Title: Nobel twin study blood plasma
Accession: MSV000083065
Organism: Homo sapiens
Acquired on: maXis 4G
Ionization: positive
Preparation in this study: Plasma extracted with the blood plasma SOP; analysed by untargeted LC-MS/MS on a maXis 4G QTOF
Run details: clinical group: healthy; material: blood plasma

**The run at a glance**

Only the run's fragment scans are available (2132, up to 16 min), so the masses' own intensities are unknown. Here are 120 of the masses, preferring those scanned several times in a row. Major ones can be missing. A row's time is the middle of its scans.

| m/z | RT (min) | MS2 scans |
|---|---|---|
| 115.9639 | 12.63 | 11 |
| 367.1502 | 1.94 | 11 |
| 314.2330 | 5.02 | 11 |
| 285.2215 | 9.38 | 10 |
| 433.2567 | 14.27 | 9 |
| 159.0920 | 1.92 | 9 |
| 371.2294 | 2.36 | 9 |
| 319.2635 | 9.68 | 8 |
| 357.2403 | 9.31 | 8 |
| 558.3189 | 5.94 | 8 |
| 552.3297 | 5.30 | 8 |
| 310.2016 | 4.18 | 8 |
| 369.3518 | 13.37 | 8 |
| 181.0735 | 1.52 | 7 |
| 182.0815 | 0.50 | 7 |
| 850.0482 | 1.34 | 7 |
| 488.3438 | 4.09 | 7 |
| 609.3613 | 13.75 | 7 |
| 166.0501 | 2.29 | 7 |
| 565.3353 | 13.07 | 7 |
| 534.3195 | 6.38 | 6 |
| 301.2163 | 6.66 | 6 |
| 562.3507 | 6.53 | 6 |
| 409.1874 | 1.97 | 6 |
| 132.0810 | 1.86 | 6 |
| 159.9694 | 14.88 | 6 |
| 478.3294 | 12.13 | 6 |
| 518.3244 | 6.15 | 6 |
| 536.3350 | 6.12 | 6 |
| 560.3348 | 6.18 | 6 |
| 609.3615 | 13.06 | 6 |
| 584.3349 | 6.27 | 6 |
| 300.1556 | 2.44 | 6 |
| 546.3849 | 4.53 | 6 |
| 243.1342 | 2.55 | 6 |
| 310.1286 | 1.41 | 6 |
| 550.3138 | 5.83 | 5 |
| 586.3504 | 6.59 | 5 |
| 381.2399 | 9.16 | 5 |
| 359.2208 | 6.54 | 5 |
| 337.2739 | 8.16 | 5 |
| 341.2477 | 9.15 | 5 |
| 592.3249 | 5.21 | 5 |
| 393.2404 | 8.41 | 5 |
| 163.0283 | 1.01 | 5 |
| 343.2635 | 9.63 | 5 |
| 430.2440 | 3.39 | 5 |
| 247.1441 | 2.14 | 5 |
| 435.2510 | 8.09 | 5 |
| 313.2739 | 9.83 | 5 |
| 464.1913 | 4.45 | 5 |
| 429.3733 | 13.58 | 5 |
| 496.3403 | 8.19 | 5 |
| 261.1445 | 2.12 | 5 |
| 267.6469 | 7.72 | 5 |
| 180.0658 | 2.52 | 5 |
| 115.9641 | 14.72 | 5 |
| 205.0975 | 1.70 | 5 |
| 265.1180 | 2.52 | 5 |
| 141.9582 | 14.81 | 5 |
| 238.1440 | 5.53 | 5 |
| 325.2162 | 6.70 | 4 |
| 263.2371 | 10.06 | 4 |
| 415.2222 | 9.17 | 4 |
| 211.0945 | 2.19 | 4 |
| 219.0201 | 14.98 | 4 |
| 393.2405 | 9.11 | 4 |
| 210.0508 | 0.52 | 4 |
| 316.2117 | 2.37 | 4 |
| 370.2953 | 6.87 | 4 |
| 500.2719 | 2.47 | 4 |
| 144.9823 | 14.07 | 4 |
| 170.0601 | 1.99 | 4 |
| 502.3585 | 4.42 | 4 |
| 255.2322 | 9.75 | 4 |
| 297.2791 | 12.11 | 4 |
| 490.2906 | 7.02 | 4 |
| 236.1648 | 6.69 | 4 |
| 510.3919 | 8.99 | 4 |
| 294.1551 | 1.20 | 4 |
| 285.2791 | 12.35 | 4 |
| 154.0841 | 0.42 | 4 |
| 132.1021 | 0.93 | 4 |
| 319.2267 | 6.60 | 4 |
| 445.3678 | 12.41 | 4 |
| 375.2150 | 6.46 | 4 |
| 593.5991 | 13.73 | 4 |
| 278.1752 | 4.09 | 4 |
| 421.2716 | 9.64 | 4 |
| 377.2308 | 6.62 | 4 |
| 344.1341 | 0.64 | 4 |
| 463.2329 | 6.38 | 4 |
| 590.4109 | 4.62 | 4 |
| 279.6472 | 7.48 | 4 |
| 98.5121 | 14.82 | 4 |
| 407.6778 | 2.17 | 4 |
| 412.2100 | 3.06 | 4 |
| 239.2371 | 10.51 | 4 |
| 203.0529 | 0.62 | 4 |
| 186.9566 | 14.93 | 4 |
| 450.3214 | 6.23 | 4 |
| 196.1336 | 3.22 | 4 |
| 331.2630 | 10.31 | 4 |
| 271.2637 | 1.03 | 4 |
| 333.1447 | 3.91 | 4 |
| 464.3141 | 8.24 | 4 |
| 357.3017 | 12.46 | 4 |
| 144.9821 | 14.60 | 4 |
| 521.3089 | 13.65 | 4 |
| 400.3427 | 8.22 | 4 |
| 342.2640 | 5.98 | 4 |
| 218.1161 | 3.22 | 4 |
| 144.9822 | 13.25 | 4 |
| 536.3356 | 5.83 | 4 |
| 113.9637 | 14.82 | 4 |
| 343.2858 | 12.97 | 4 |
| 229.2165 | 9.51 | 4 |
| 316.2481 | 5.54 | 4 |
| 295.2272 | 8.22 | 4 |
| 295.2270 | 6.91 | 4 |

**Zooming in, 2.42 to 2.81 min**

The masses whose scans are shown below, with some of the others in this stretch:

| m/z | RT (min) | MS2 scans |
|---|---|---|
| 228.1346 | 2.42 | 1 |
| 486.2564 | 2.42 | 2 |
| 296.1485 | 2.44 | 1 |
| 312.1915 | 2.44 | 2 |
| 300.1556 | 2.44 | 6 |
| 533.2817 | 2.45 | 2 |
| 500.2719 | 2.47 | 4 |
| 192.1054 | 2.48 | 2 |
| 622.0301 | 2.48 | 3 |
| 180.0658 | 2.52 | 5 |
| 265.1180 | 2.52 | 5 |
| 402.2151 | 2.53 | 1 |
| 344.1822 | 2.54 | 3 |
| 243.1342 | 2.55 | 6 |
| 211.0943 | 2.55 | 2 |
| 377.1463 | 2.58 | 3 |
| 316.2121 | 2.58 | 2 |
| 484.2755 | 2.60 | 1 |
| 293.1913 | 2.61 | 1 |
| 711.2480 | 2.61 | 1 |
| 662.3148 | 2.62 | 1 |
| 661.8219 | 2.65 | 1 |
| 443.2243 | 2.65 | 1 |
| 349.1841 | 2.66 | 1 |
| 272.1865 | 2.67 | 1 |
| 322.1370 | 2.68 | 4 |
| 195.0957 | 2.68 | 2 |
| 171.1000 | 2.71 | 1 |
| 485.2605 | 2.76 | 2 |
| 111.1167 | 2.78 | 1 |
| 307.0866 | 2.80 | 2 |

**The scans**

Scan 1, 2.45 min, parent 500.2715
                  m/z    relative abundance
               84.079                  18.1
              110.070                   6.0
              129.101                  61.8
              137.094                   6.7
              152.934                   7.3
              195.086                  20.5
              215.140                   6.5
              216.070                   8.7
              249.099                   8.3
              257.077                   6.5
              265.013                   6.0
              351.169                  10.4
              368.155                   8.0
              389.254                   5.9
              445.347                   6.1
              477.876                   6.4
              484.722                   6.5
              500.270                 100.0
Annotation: No confident formula. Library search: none.

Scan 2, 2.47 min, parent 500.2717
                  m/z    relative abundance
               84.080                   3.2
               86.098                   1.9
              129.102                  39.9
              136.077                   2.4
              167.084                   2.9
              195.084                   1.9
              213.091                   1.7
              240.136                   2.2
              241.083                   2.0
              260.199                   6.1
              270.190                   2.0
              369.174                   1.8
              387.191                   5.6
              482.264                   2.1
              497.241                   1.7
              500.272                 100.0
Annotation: Best ion formula, uncertain: C22H38N5O8+. Confidence 0.53.
Peaks: m/z 500.272 precursor; m/z 387.191 C21H27N2O5+; m/z 213.091 C14H13O2+; m/z 129.102 C6H13N2O+; m/z 84.080 C5H10N+

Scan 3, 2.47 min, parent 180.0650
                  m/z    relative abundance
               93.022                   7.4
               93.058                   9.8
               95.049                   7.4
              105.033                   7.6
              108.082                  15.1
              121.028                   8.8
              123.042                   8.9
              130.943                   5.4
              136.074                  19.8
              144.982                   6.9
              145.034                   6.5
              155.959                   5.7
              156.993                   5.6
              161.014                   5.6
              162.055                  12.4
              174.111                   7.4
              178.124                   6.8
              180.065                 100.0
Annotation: Ion formula C9H10NO3+; adduct and structure open. This scan alone may not settle the call.

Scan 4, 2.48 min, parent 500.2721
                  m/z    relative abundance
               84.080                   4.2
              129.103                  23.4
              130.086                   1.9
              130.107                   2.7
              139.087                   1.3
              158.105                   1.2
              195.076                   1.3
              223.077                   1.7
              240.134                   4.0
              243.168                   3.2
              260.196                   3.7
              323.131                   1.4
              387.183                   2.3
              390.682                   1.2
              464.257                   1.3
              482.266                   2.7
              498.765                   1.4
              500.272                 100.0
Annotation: Small ions: 139.087 C7H11N2O+, 84.080 C5H10N+. No confident formula. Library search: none.

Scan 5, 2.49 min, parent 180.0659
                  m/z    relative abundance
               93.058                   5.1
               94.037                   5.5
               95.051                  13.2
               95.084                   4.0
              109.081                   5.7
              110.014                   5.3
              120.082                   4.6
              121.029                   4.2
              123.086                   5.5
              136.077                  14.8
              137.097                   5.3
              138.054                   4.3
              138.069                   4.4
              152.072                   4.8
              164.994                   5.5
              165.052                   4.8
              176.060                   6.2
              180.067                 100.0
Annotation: Ion formula C9H10NO3+; adduct and structure open. This scan alone may not settle the call.

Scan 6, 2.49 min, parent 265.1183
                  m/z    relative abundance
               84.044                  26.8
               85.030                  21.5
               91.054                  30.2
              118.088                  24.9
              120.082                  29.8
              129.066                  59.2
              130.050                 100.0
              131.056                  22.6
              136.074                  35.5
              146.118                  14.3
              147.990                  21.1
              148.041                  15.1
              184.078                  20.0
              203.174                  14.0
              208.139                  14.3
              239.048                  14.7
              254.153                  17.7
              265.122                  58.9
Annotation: Small ions: 130.050 C5H8NO3+, 129.066 C5H9N2O2+, 91.054 C7H7+, 84.044 C4H6NO+. No confident formula. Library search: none.

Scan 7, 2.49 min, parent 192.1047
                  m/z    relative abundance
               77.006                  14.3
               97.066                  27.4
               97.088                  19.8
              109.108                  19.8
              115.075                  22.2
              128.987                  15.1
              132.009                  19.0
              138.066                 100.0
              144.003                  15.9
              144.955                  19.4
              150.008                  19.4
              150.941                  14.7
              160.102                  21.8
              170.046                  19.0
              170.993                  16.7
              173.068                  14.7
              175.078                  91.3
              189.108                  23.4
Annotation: Best ion formula, uncertain: C8H18NO2S+. This scan alone may not settle the call. Some main peaks are unassigned, so the spectrum may be mixed.

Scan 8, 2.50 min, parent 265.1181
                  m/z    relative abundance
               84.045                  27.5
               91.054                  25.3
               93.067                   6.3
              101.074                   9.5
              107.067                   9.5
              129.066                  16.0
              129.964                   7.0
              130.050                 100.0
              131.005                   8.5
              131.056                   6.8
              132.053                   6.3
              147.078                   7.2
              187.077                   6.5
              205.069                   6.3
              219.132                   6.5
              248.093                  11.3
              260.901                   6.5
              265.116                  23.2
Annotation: [M+H]+ of C13H16N2O4; best candidate, uncertain: Phenylacetylglutamine, NC(=O)CCC(NC(=O)Cc1ccccc1)C(=O)O. Confidence 0.56.
Possible structures for C13H16N2O4 [M+H]+ (probability): 0.56 Phenylacetylglutamine, NC(=O)CCC(NC(=O)Cc1ccccc1)C(=O)O; 0.44 something else
Peaks: m/z 265.116 precursor; m/z 130.050 C5H8NO3+; m/z 129.066 C5H9N2O2+; m/z 91.054 C7H7+; m/z 84.045 C4H6NO+

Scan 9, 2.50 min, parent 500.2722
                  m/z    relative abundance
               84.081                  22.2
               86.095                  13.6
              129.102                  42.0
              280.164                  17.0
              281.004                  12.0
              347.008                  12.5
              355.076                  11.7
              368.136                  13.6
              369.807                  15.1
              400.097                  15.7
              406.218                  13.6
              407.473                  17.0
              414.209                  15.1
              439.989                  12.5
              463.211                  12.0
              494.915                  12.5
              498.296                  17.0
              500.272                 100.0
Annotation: Small ions: 84.081 C5H10N+. No confident formula. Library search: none.

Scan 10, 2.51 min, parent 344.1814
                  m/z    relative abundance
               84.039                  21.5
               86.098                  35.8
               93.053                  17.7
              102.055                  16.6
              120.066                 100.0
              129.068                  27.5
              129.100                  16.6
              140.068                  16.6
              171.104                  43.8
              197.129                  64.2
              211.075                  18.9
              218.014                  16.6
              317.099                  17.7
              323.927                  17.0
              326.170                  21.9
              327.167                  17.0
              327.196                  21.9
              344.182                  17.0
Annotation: Best ion formula, uncertain: C15H26N3O6+.

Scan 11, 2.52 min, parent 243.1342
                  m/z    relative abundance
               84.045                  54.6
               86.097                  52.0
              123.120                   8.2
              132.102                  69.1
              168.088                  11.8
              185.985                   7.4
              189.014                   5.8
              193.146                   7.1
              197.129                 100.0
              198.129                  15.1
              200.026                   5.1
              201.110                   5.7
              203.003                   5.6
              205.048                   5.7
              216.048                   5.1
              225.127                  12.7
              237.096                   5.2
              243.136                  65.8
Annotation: Precursor loses CH2O2 to 197.129. Small ions: 168.088 C6H10N5O+, 132.102 C6H14NO2+, 86.097 C5H12N+, 84.045 C4H6NO+. No confident formula. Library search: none.

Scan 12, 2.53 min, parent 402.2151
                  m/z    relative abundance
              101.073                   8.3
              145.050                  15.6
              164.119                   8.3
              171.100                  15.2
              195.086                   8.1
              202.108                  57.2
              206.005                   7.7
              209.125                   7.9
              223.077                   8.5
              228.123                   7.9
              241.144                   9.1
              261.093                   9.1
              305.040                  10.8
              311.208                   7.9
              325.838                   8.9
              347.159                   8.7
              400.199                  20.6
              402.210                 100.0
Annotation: Small ions: 164.119 C9H14N3+, 145.050 C6H9O4+. No confident formula. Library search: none.

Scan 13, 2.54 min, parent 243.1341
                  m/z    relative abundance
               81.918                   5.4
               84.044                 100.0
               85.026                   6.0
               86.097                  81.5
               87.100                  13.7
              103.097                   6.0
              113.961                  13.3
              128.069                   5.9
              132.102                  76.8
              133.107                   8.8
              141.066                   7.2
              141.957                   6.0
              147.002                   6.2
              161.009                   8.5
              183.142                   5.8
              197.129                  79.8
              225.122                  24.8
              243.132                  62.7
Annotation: Precursor loses CH2O2 to 197.129. Small ions: 141.066 C6H9N2O2+, 132.102 C6H14NO2+, 86.097 C5H12N+. No confident formula. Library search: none.

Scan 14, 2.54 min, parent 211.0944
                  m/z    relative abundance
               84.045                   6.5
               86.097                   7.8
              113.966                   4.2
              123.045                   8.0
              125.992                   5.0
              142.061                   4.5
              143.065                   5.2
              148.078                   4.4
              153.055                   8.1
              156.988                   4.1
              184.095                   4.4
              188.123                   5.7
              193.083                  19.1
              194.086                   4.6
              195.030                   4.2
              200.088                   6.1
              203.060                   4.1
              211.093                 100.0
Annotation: Precursor loses H2O to 193.083. Small ions: 153.055 C8H9O3+, 142.061 C5H8N3O2+. No confident formula. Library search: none.

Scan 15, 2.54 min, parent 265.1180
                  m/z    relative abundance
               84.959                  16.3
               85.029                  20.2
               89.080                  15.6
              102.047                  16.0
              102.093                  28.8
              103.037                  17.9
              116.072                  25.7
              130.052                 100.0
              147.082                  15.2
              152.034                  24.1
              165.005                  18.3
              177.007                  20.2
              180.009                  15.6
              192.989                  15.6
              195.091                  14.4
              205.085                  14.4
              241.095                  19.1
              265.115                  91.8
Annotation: Small ions: 85.029 C4H5O2+. No confident formula. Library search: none.

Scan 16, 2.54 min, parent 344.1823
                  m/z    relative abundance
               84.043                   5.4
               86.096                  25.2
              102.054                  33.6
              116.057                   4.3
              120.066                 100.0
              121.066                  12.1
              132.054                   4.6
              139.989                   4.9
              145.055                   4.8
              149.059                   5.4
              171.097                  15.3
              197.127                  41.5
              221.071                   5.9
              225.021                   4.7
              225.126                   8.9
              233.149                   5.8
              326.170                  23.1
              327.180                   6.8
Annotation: Likely formula C15H25N3O6 ([M+H]+, ion C15H26N3O6+). Confidence 0.71.
Peaks: m/z 326.170 C15H24N3O5+ (H2O lost); m/z 233.149 C10H21N2O4+; m/z 149.059 C9H9O2+; m/z 120.066 C4H10NO3+; m/z 86.096 C5H12N+

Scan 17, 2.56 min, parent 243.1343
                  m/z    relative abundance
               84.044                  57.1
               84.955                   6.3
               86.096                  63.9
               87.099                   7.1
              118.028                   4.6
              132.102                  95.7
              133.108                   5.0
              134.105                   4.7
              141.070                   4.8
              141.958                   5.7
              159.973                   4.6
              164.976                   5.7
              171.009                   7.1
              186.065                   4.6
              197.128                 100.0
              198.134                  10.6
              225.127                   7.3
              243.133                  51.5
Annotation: Ion formula C11H19N2O4+; adduct and structure open. Confidence 1.00.
Possible structures (probability): 0.22 Pyroglutamylleucine, CC(C)CC(NC(=O)C1CCC(=O)N1)C(=O)O as [M+H]+; 0.11 CC(C)CC1NC(=O)C(CCC(=O)O)NC1=O as [M+H]+; 0.06 Glu-Leu, CC(C)CC(NC(=O)C(N)CCC(=O)O)C(=O)O as [M+H-H2O]+; 0.04 PyroglutamylIsoleucine, CCC(C)C(NC(=O)C1CCC(=O)N1)C(=O)O as [M+H]+; 0.57 something else
Peaks: m/z 243.133 precursor; m/z 197.128 C10H17N2O2+ (CH2O2 lost); m/z 132.102 C6H14NO2+; m/z 118.028 C7H4NO+; m/z 86.096 C5H12N+; m/z 84.044 C4H6NO+

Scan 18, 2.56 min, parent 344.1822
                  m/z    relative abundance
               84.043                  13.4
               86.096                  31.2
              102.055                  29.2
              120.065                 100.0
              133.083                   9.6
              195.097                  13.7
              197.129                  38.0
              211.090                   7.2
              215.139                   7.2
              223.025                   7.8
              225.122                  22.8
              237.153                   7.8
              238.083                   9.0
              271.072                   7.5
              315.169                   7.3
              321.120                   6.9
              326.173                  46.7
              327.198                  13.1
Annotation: Best ion formula, uncertain: C15H26N3O6+. Confidence 0.80.
Peaks: m/z 215.139 C10H19N2O3+; m/z 197.129 C10H17N2O2+; m/z 195.097 C6H15N2O5+; m/z 120.065 C4H10NO3+; m/z 102.055 C4H8NO2+; m/z 86.096 C5H12N+; m/z 84.043 C4H6NO+

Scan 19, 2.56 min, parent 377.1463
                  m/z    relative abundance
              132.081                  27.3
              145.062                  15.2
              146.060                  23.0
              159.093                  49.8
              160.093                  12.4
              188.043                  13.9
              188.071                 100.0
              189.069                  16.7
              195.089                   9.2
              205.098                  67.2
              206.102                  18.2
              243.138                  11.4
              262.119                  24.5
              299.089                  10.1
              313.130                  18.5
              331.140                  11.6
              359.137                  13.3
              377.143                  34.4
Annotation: Likely formula C17H20N4O6 ([M+H]+, ion C17H21N4O6+). Confidence 0.80.
Possible structures for C17H20N4O6 [M+H]+ (probability): 0.22 NC(CC(=O)O)C(=O)NCC(=O)NC(Cc1c[nH]c2ccccc12)C(=O)O; 0.16 NCC(=O)NC(CC(=O)O)C(=O)NC(Cc1c[nH]c2ccccc12)C(=O)O; 0.04 NC(=O)NC(CCC(=O)NC(Cc1c[nH]c2ccccc12)C(=O)O)C(=O)O (in silico); 0.58 something else
Peaks: m/z 377.143 precursor; m/z 331.140 C16H19N4O4+ (CH2O2 lost); m/z 313.130 C16H17N4O3+ (CH2O2 + H2O lost); m/z 262.119 C13H16N3O3+; m/z 205.098 C11H13N2O2+; m/z 188.071 C11H10NO2+; m/z 188.043 C6H8N2O5+•; m/z 146.060 C9H8NO+; m/z 132.081 C9H10N+

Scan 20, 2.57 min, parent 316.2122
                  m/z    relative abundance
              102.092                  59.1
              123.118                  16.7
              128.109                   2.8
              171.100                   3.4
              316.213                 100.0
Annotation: Likely formula C16H29NO5 ([M+H]+, ion C16H30NO5+). This scan alone may not settle the call. Confidence 0.74.
Possible structures for C16H29NO5 [M+H]+ (probability): 0.16 COC(=O)CCC(=O)OCCN1C(C)(C)CC(O)CC1(C)C; 0.84 something else
Peaks: m/z 316.213 precursor; m/z 102.092 C5H12NO+

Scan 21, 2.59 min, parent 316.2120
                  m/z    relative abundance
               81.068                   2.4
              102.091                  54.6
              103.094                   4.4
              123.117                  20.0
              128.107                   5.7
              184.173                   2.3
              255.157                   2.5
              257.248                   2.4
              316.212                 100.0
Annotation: Best ion formula, uncertain: C16H30NO5+. Confidence 0.81.
Peaks: m/z 316.212 precursor; m/z 128.107 C7H14NO+; m/z 123.117 C9H15+; m/z 102.091 C5H12NO+

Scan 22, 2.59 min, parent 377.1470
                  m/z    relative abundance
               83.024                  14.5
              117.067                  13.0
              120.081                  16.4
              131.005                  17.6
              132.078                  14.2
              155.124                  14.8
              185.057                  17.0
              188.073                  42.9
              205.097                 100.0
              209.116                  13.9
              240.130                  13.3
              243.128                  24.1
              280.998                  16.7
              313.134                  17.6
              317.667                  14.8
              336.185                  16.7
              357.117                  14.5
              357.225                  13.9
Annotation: Best ion formula, uncertain: C17H21N4O6+. This scan alone may not settle the call.

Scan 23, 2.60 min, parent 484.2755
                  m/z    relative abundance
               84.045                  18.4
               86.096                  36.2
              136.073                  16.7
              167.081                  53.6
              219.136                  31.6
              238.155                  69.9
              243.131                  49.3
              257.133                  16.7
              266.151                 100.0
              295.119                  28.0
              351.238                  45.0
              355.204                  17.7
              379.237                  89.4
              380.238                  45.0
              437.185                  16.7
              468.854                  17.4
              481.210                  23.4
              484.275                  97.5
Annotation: Small ions: 86.096 C5H12N+, 84.045 C4H6NO+. No confident formula. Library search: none.

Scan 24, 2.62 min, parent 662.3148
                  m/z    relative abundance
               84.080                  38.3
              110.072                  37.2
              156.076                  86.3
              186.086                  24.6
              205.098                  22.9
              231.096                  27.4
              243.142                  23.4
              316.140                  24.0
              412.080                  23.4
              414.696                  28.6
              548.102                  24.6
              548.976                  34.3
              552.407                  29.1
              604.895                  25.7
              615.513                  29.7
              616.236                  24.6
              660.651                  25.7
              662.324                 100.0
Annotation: Small ions: 84.080 C5H10N+. No confident formula. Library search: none.

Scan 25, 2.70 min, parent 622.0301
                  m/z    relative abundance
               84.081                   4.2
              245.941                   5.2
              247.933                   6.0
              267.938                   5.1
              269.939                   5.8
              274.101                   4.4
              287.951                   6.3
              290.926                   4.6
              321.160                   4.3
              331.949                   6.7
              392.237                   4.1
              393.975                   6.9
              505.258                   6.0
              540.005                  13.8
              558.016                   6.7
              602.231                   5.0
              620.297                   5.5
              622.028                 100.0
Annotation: Small ions: 84.081 C5H10N+. No confident formula. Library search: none.

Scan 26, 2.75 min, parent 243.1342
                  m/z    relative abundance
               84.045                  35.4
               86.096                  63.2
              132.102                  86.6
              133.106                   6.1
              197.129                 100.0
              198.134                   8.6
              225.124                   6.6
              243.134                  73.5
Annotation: Likely formula C11H18N2O4 ([M+H]+, ion C11H19N2O4+). Confidence 0.82.
Possible structures for C11H18N2O4 [M+H]+ (probability): 0.05 3-(5-butan-2-yl-3,6-dioxopiperazin-2-yl)propanoic acid, CCC(C)C1NC(=O)C(CCC(=O)O)NC1=O; 0.05 PyroglutamylIsoleucine, CCC(C)C(NC(=O)C1CCC(=O)N1)C(=O)O; 0.05 Pyroglutamylleucine, CC(C)CC(NC(=O)C1CCC(=O)N1)C(=O)O; 0.85 something else
Peaks: m/z 243.134 precursor; m/z 225.124 C11H17N2O3+ (H2O lost); m/z 197.129 C10H17N2O2+ (CH2O2 lost); m/z 132.102 C6H14NO2+; m/z 86.096 C5H12N+; m/z 84.045 C4H6NO+

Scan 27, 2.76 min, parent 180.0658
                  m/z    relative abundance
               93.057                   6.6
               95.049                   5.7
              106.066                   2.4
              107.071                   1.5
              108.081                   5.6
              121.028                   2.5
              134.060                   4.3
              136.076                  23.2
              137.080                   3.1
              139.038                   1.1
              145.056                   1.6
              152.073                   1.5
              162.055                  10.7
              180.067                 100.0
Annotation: Ion formula C9H10NO3+; adduct and structure open. Confidence 1.00.
Peaks: m/z 180.067 precursor; m/z 162.055 C9H8NO2+ (H2O lost); m/z 136.076 C8H10NO+ (CO2 lost); m/z 134.060 C8H8NO+ (CH2O2 lost); m/z 121.028 C7H5O2+ (C2H5NO lost); m/z 108.081 C7H10N+ (C2O3 lost); m/z 106.066 C7H8N+ (C2H2O3 lost); m/z 95.049 C6H7O+ (C3H3NO2 lost); m/z 93.057 C6H7N+•

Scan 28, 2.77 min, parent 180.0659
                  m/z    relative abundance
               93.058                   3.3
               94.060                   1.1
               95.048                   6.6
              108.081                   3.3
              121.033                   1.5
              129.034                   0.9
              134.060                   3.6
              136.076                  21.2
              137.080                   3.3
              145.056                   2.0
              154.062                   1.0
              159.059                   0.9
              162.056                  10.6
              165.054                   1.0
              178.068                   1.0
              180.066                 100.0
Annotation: Likely formula C9H9NO3 ([M+H]+, ion C9H10NO3+). Confidence 0.94.
Possible structures for C9H9NO3 [M+H]+ (probability): 0.40 4-[formyl(methyl)amino]benzoic acid, CN(C=O)c1ccc(C(=O)O)cc1; 0.06 4-Acetamidobenzoic acid, CC(=O)Nc1ccc(C(=O)O)cc1; 0.04 3-(4-formyl-1-methylpyrrol-2-yl)prop-2-enoic acid, Cn1cc(C=O)cc1C=CC(=O)O; 0.50 something else
Peaks: m/z 180.066 precursor; m/z 162.056 C9H8NO2+ (H2O lost); m/z 136.076 C8H10NO+ (CO2 lost); m/z 134.060 C8H8NO+ (CH2O2 lost); m/z 108.081 C7H10N+ (C2O3 lost); m/z 95.048 C6H7O+ (C3H3NO2 lost)

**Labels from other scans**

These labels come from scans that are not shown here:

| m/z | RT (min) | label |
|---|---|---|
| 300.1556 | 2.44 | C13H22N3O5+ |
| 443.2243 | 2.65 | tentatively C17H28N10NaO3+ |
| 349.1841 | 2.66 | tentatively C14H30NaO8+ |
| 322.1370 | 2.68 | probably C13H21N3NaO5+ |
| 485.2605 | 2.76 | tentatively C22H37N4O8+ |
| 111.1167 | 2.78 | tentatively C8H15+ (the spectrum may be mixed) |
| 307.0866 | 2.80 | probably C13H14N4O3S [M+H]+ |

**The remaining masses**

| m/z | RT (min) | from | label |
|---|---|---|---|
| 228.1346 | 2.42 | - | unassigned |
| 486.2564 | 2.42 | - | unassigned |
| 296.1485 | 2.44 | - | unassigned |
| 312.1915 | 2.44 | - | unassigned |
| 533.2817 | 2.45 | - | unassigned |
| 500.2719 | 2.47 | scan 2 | tentatively C22H38N5O8+ |
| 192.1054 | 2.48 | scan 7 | tentatively C8H18NO2S+ (the spectrum may be mixed) |
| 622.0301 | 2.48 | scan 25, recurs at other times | unassigned (perhaps background, or a peak's tail) |
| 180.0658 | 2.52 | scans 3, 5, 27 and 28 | probably C9H9NO3 [M+H]+ |
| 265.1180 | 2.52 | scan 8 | tentatively Phenylacetylglutamine, C13H16N2O4 [M+H]+ |
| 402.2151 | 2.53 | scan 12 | unassigned |
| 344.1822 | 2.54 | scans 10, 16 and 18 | probably C15H25N3O6 [M+H]+ |
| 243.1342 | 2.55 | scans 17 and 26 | probably C11H18N2O4 [M+H]+ |
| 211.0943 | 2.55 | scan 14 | unassigned |
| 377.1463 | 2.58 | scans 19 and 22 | probably C17H20N4O6 [M+H]+ |
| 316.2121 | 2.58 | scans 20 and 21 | probably C16H29NO5 [M+H]+ |
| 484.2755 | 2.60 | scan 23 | unassigned |
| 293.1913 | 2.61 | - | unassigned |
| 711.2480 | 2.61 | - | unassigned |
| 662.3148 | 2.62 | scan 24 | unassigned |
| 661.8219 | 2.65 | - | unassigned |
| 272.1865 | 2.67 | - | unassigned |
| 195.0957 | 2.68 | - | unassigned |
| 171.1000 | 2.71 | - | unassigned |